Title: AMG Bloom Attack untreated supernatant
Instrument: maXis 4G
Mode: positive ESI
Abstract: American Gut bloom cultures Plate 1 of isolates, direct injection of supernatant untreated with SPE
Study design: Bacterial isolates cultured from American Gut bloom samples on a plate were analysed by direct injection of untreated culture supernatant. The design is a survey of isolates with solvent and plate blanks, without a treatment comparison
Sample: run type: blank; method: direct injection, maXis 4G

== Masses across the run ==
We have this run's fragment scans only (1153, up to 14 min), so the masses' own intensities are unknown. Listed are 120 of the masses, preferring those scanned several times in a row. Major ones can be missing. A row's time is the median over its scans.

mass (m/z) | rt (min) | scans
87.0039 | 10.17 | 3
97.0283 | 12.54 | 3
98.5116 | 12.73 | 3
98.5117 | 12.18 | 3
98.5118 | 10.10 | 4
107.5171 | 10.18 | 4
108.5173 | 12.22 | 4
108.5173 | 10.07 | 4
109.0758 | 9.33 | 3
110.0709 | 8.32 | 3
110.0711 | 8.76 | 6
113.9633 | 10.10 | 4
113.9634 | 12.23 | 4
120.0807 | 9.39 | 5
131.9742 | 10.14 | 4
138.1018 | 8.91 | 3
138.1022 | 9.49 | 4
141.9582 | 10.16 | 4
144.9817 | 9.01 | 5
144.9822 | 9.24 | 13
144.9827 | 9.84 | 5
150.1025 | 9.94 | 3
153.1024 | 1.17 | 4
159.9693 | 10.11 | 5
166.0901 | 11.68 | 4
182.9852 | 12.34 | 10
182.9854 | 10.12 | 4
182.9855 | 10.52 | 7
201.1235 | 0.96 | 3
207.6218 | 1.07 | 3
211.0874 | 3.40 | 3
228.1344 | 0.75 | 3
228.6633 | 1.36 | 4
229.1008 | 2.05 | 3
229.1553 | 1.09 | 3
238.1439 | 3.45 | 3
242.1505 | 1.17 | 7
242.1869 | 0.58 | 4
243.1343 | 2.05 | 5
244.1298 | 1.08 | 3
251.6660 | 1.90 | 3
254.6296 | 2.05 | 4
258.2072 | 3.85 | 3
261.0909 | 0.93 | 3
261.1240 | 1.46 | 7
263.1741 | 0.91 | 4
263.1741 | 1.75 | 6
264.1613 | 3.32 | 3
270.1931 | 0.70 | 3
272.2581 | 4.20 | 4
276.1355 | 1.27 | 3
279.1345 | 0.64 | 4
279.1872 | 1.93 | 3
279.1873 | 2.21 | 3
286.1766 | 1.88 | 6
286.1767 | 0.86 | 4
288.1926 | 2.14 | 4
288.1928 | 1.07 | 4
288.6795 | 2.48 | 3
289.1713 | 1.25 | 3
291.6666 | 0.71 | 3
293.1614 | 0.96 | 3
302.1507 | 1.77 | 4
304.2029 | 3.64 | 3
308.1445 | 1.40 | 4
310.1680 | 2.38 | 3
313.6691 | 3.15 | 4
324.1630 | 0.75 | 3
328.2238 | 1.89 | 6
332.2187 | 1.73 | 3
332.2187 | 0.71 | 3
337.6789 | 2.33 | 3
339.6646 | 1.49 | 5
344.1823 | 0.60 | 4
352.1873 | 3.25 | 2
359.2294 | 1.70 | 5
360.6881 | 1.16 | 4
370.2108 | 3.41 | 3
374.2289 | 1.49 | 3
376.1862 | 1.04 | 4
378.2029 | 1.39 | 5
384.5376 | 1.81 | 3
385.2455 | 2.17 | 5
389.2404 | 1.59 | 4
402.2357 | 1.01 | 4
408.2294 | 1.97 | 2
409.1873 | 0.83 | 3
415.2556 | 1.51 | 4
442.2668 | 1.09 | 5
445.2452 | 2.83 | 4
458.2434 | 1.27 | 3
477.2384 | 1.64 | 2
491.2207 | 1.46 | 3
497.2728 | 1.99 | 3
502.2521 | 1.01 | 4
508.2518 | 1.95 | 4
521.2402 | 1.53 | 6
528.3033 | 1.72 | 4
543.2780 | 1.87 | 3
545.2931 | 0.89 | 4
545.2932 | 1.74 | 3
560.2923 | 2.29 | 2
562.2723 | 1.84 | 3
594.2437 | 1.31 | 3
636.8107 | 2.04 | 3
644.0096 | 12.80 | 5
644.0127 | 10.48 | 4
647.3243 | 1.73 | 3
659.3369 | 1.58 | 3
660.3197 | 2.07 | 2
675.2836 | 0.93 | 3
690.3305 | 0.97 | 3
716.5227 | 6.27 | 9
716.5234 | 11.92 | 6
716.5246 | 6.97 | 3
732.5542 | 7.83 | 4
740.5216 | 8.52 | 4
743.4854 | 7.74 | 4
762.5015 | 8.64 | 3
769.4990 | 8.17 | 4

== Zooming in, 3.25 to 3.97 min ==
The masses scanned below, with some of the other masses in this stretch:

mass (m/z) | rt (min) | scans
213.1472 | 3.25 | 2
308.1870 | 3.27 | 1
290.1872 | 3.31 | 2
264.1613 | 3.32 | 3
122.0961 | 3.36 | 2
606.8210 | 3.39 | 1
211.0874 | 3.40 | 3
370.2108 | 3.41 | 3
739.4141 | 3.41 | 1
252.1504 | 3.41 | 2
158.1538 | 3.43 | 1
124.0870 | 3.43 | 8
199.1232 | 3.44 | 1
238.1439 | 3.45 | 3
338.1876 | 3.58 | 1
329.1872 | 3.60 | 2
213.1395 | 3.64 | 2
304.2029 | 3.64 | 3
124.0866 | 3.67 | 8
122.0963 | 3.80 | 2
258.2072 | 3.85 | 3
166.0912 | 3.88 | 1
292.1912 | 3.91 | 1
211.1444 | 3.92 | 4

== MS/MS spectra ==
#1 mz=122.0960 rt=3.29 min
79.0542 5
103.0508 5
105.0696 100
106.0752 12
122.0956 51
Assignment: Composition C8H12N+; not identified further. Confidence 1.00. Likely class: Benzene and substituted derivatives.
Peak assignments:
- 79.0542 C6H7+ (loss of C2H5N)
- 105.0696 C8H9+ (loss of NH3)
- 122.0956 C8H12N+ (precursor)

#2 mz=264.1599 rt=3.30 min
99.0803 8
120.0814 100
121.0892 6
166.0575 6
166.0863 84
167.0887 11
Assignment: Neutral formula C15H21NO3 ([M+H]+); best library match Phe-C6:0, SMILES CCCCCC(=O)NC(Cc1ccccc1)C(=O)O.
Peak assignments:
- 99.0803 C6H11O+ from *C(=O)CCCCC
- 120.0814 C8H10N+ phenylalanine immonium
- 166.0863 C9H12NO2+ from *NC(Cc1ccccc1)C(=O)O

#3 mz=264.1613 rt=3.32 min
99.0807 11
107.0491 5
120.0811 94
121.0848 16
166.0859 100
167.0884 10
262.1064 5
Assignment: [M+H]+, C15H21NO3, C(=O)(CCCCC)NC(Cc1ccccc1)C(=O)O, Phe-C6:0 [level 2].
Peak assignments:
- 99.0807 C6H11O+ from *C(=O)CCCCC
- 120.0811 C8H10N+ phenylalanine immonium
- 166.0859 C9H12NO2+ from *NC(Cc1ccccc1)C(=O)O

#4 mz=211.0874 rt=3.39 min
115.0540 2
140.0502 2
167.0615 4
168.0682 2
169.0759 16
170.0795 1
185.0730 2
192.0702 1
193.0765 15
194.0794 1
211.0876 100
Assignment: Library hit: 1-acetyl beta carboline; C13H10N2O; [M+H]+; CC(=O)c1nccc2c1[nH]c1ccccc12. (Harmala alkaloids).
Peak assignments:
- 169.0759 C11H9N2+ (loss of C2H2O)
- 193.0765 C13H9N2+ (loss of H2O)
- 211.0876 C13H11N2O+ (precursor)

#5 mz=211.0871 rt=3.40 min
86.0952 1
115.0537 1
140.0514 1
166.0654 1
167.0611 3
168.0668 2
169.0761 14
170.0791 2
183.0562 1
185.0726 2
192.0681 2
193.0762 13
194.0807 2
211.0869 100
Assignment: 1-acetyl beta carboline, C13H10N2O, [M+H]+, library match (level 2). SMILES CC(=O)c1nccc2c1[nH]c1ccccc12. Belongs to Alkaloids and derivatives > Harmala alkaloids.
Peak assignments:
- 166.0654 C12H8N+ (loss of CH3NO)
- 167.0611 C11H7N2+ (loss of C2H4O)
- 169.0761 C11H9N2+ (loss of C2H2O)
- 192.0681 C13H8N2+•
- 193.0762 C13H9N2+ (loss of H2O)
- 211.0869 C13H11N2O+ (precursor)

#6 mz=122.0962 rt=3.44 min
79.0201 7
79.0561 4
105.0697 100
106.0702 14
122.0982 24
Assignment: Composition C8H12N+; not identified further. Confidence 0.92.
Peak assignments:
- 105.0697 C8H9+ (loss of NH3)

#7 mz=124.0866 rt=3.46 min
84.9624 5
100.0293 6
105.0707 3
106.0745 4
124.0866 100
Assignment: Tentative composition C6H10N3+. This scan alone may not settle the call.

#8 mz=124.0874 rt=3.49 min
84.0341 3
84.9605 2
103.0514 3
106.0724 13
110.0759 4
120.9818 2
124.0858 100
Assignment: C6H10N3+; most likely C6H9N3 as [M+H]+. No structure assigned.

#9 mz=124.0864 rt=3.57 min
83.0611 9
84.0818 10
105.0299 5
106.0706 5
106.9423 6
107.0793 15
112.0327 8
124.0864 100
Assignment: Tentative composition C6H10N3+. This scan alone may not settle the call.

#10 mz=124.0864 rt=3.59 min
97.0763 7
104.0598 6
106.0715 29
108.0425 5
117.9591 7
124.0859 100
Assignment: Tentative composition C6H10N3+. This scan alone may not settle the call.

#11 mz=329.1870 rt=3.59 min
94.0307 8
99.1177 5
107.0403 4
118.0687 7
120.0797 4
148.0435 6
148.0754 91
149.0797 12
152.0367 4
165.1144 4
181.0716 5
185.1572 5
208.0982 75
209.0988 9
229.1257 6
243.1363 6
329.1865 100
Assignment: Tentative composition C19H25N2O3+. Confidence 0.67.
Peak assignments:
- 99.1177 C7H15+
- 120.0797 C8H10N+
- 148.0754 C9H10NO+ (loss of C10H15NO2)
- 208.0982 C14H12N2+•
- 243.1363 C16H19O2+ (loss of C3H6N2O)
- 329.1865 C19H25N2O3+ (precursor)

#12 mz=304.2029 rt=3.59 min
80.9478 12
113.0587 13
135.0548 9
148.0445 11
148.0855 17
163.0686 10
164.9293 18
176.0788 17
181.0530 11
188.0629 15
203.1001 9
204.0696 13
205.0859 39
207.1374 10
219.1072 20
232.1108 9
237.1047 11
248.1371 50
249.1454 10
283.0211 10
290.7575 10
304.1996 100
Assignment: Tentative composition C17H26N3O2+. This scan alone may not settle the call.

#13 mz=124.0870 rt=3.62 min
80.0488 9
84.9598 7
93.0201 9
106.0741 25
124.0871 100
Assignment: C6H10N3+; most likely C6H9N3 as [M+H]+. No structure assigned.

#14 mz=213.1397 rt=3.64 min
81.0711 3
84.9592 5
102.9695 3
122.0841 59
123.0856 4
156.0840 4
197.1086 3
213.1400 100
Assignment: C14H17N2+; most likely C14H16N2 as [M+H]+. No structure assigned. Confidence 0.91.
Peak assignments:
- 122.0841 C7H10N2+•
- 213.1400 C14H17N2+ (precursor)

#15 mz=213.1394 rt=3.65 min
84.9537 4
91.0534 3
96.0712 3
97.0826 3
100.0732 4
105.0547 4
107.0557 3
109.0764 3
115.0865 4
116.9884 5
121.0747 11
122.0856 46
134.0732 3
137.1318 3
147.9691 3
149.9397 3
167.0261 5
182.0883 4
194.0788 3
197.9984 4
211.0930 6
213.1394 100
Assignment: C14H17N2+; most likely C14H16N2 as [M+H]+. No structure assigned.

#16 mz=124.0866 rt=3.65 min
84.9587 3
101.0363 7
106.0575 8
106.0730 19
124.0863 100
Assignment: Composition C6H10N3+; not identified further. This scan alone may not settle the call.

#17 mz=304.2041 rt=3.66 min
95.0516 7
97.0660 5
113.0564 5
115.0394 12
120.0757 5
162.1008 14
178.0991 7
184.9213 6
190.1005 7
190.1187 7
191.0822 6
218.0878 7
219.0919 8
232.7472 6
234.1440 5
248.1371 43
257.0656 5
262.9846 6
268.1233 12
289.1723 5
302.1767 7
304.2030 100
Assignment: Tentative composition C17H26N3O2+. This scan alone may not settle the call.

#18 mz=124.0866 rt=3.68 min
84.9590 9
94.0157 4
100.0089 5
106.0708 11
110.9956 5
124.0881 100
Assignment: Composition C6H10N3+; not identified further. This scan alone may not settle the call.

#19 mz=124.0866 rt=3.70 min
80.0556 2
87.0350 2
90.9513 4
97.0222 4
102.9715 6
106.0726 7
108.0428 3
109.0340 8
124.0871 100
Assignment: Tentative composition C6H10N3+. This scan alone may not settle the call.

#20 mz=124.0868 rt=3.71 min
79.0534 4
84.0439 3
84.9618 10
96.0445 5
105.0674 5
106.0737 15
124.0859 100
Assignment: Composition C6H10N3+; not identified further. This scan alone may not settle the call.

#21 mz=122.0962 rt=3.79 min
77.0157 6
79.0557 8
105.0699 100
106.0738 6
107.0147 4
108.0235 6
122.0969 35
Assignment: Composition C8H12N+; not identified further. Confidence 0.96. Likely class: Benzene and substituted derivatives. This scan alone may not settle the call.
Peak assignments:
- 105.0699 C8H9+ (loss of NH3)
- 122.0969 C8H12N+ (precursor)

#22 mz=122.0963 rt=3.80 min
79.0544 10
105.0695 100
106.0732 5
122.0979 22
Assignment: Composition C8H12N+; not identified further. Confidence 1.00. Likely class: Benzene and substituted derivatives.
Peak assignments:
- 79.0544 C6H7+ (loss of C2H5N)
- 105.0695 C8H9+ (loss of NH3)

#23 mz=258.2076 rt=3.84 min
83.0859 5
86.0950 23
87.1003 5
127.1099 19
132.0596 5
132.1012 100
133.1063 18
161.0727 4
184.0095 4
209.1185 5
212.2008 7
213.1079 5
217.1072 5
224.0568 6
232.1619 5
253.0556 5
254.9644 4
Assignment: Tentatively Leu-C8:0, CCCCCCCC(=O)NC(CC(C)C)C(=O)O or a related isomer (C14H27NO3, [M+H]+). Confidence 0.54. Likely class: Carboxylic acids and derivatives. This scan alone may not settle the call.
Peak assignments:
- 83.0859 C6H11+ (loss of C8H17NO3)
- 132.1012 C6H14NO2+ (loss of C8H14O)
- 212.2008 C13H26NO+ (loss of CH2O2)
Chance of each structure for C14H27NO3 [M+H]+:
- Leu-C8:0, CCCCCCCC(=O)NC(CC(C)C)C(=O)O, p=0.29
- none of these, p=0.71

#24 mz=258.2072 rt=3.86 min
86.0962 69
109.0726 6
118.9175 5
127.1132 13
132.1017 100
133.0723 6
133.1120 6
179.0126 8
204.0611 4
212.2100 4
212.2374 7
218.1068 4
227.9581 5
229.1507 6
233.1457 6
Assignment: C14H28NO3+; most likely C14H27NO3 as [M+H]+. No structure assigned. Confidence 0.91. Likely class: Carboxylic acids and derivatives. This scan alone may not settle the call.
Peak assignments:
- 86.0962 C5H12N+ (loss of C9H16O3)
- 132.1017 C6H14NO2+ (loss of C8H14O)
Chance of each structure for C14H27NO3 [M+H]+:
- 3-methyl-2-(octanoylamino)pentanoic acid, CCCCCCCC(=O)NC(C(=O)O)C(C)CC (in silico), p=0.08
- Leu-C8:0, CCCCCCCC(=O)NC(CC(C)C)C(=O)O, p=0.04
- none of these, p=0.88

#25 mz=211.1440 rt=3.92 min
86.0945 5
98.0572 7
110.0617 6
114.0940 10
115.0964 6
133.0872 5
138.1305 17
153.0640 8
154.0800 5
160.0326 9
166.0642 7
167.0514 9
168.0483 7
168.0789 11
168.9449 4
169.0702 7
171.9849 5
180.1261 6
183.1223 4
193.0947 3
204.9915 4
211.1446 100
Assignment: Tentative composition C11H19N2O2+.

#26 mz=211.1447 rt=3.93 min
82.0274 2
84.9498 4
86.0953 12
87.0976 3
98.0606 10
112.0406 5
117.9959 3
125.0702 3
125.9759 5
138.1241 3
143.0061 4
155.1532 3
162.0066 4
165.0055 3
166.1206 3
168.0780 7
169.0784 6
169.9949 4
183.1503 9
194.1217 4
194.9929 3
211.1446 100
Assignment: C11H19N2O2+; most likely C11H18N2O2 as [M+H]+. No structure assigned.

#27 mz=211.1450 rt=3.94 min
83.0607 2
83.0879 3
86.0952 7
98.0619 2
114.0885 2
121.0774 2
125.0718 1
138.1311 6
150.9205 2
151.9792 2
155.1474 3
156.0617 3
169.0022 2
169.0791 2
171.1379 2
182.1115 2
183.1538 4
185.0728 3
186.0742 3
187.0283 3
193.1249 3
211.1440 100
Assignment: Composition C11H19N2O2+; not identified further.

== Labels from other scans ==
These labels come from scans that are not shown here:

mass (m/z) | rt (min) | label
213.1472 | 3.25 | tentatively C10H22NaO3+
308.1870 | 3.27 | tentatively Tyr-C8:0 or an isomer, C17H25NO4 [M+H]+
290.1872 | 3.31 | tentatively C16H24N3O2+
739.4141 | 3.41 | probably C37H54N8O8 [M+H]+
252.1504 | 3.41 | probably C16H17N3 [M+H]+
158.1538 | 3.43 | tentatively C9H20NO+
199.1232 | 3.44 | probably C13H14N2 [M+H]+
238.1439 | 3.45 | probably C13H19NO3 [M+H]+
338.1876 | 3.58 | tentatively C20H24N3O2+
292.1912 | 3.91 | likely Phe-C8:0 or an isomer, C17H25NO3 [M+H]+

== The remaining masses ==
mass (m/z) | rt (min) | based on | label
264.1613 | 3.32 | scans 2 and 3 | putatively Phe-C6:0, C15H21NO3 [M+H]+
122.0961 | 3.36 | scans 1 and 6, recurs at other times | C8H12N+ (perhaps background, or a peak's tail)
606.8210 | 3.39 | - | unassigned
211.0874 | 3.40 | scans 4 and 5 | putatively 1-acetyl beta carboline, C13H10N2O [M+H]+
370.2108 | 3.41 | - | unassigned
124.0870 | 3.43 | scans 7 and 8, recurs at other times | probably C6H9N3 [M+H]+ (perhaps background, or a peak's tail)
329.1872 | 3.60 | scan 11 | tentatively C19H25N2O3+
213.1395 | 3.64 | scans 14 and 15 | probably C14H16N2 [M+H]+
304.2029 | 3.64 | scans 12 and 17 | tentatively C17H26N3O2+
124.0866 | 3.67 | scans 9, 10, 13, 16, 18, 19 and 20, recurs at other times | probably C6H9N3 [M+H]+ (perhaps background, or a peak's tail)
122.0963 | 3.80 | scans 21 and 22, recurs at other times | probably C8H12N+ (perhaps background, or a peak's tail)
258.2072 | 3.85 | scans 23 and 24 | tentatively Leu-C8:0 or an isomer, C14H27NO3 [M+H]+
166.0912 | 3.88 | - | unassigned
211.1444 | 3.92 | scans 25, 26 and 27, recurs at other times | probably C11H18N2O2 [M+H]+ (perhaps background, or a peak's tail)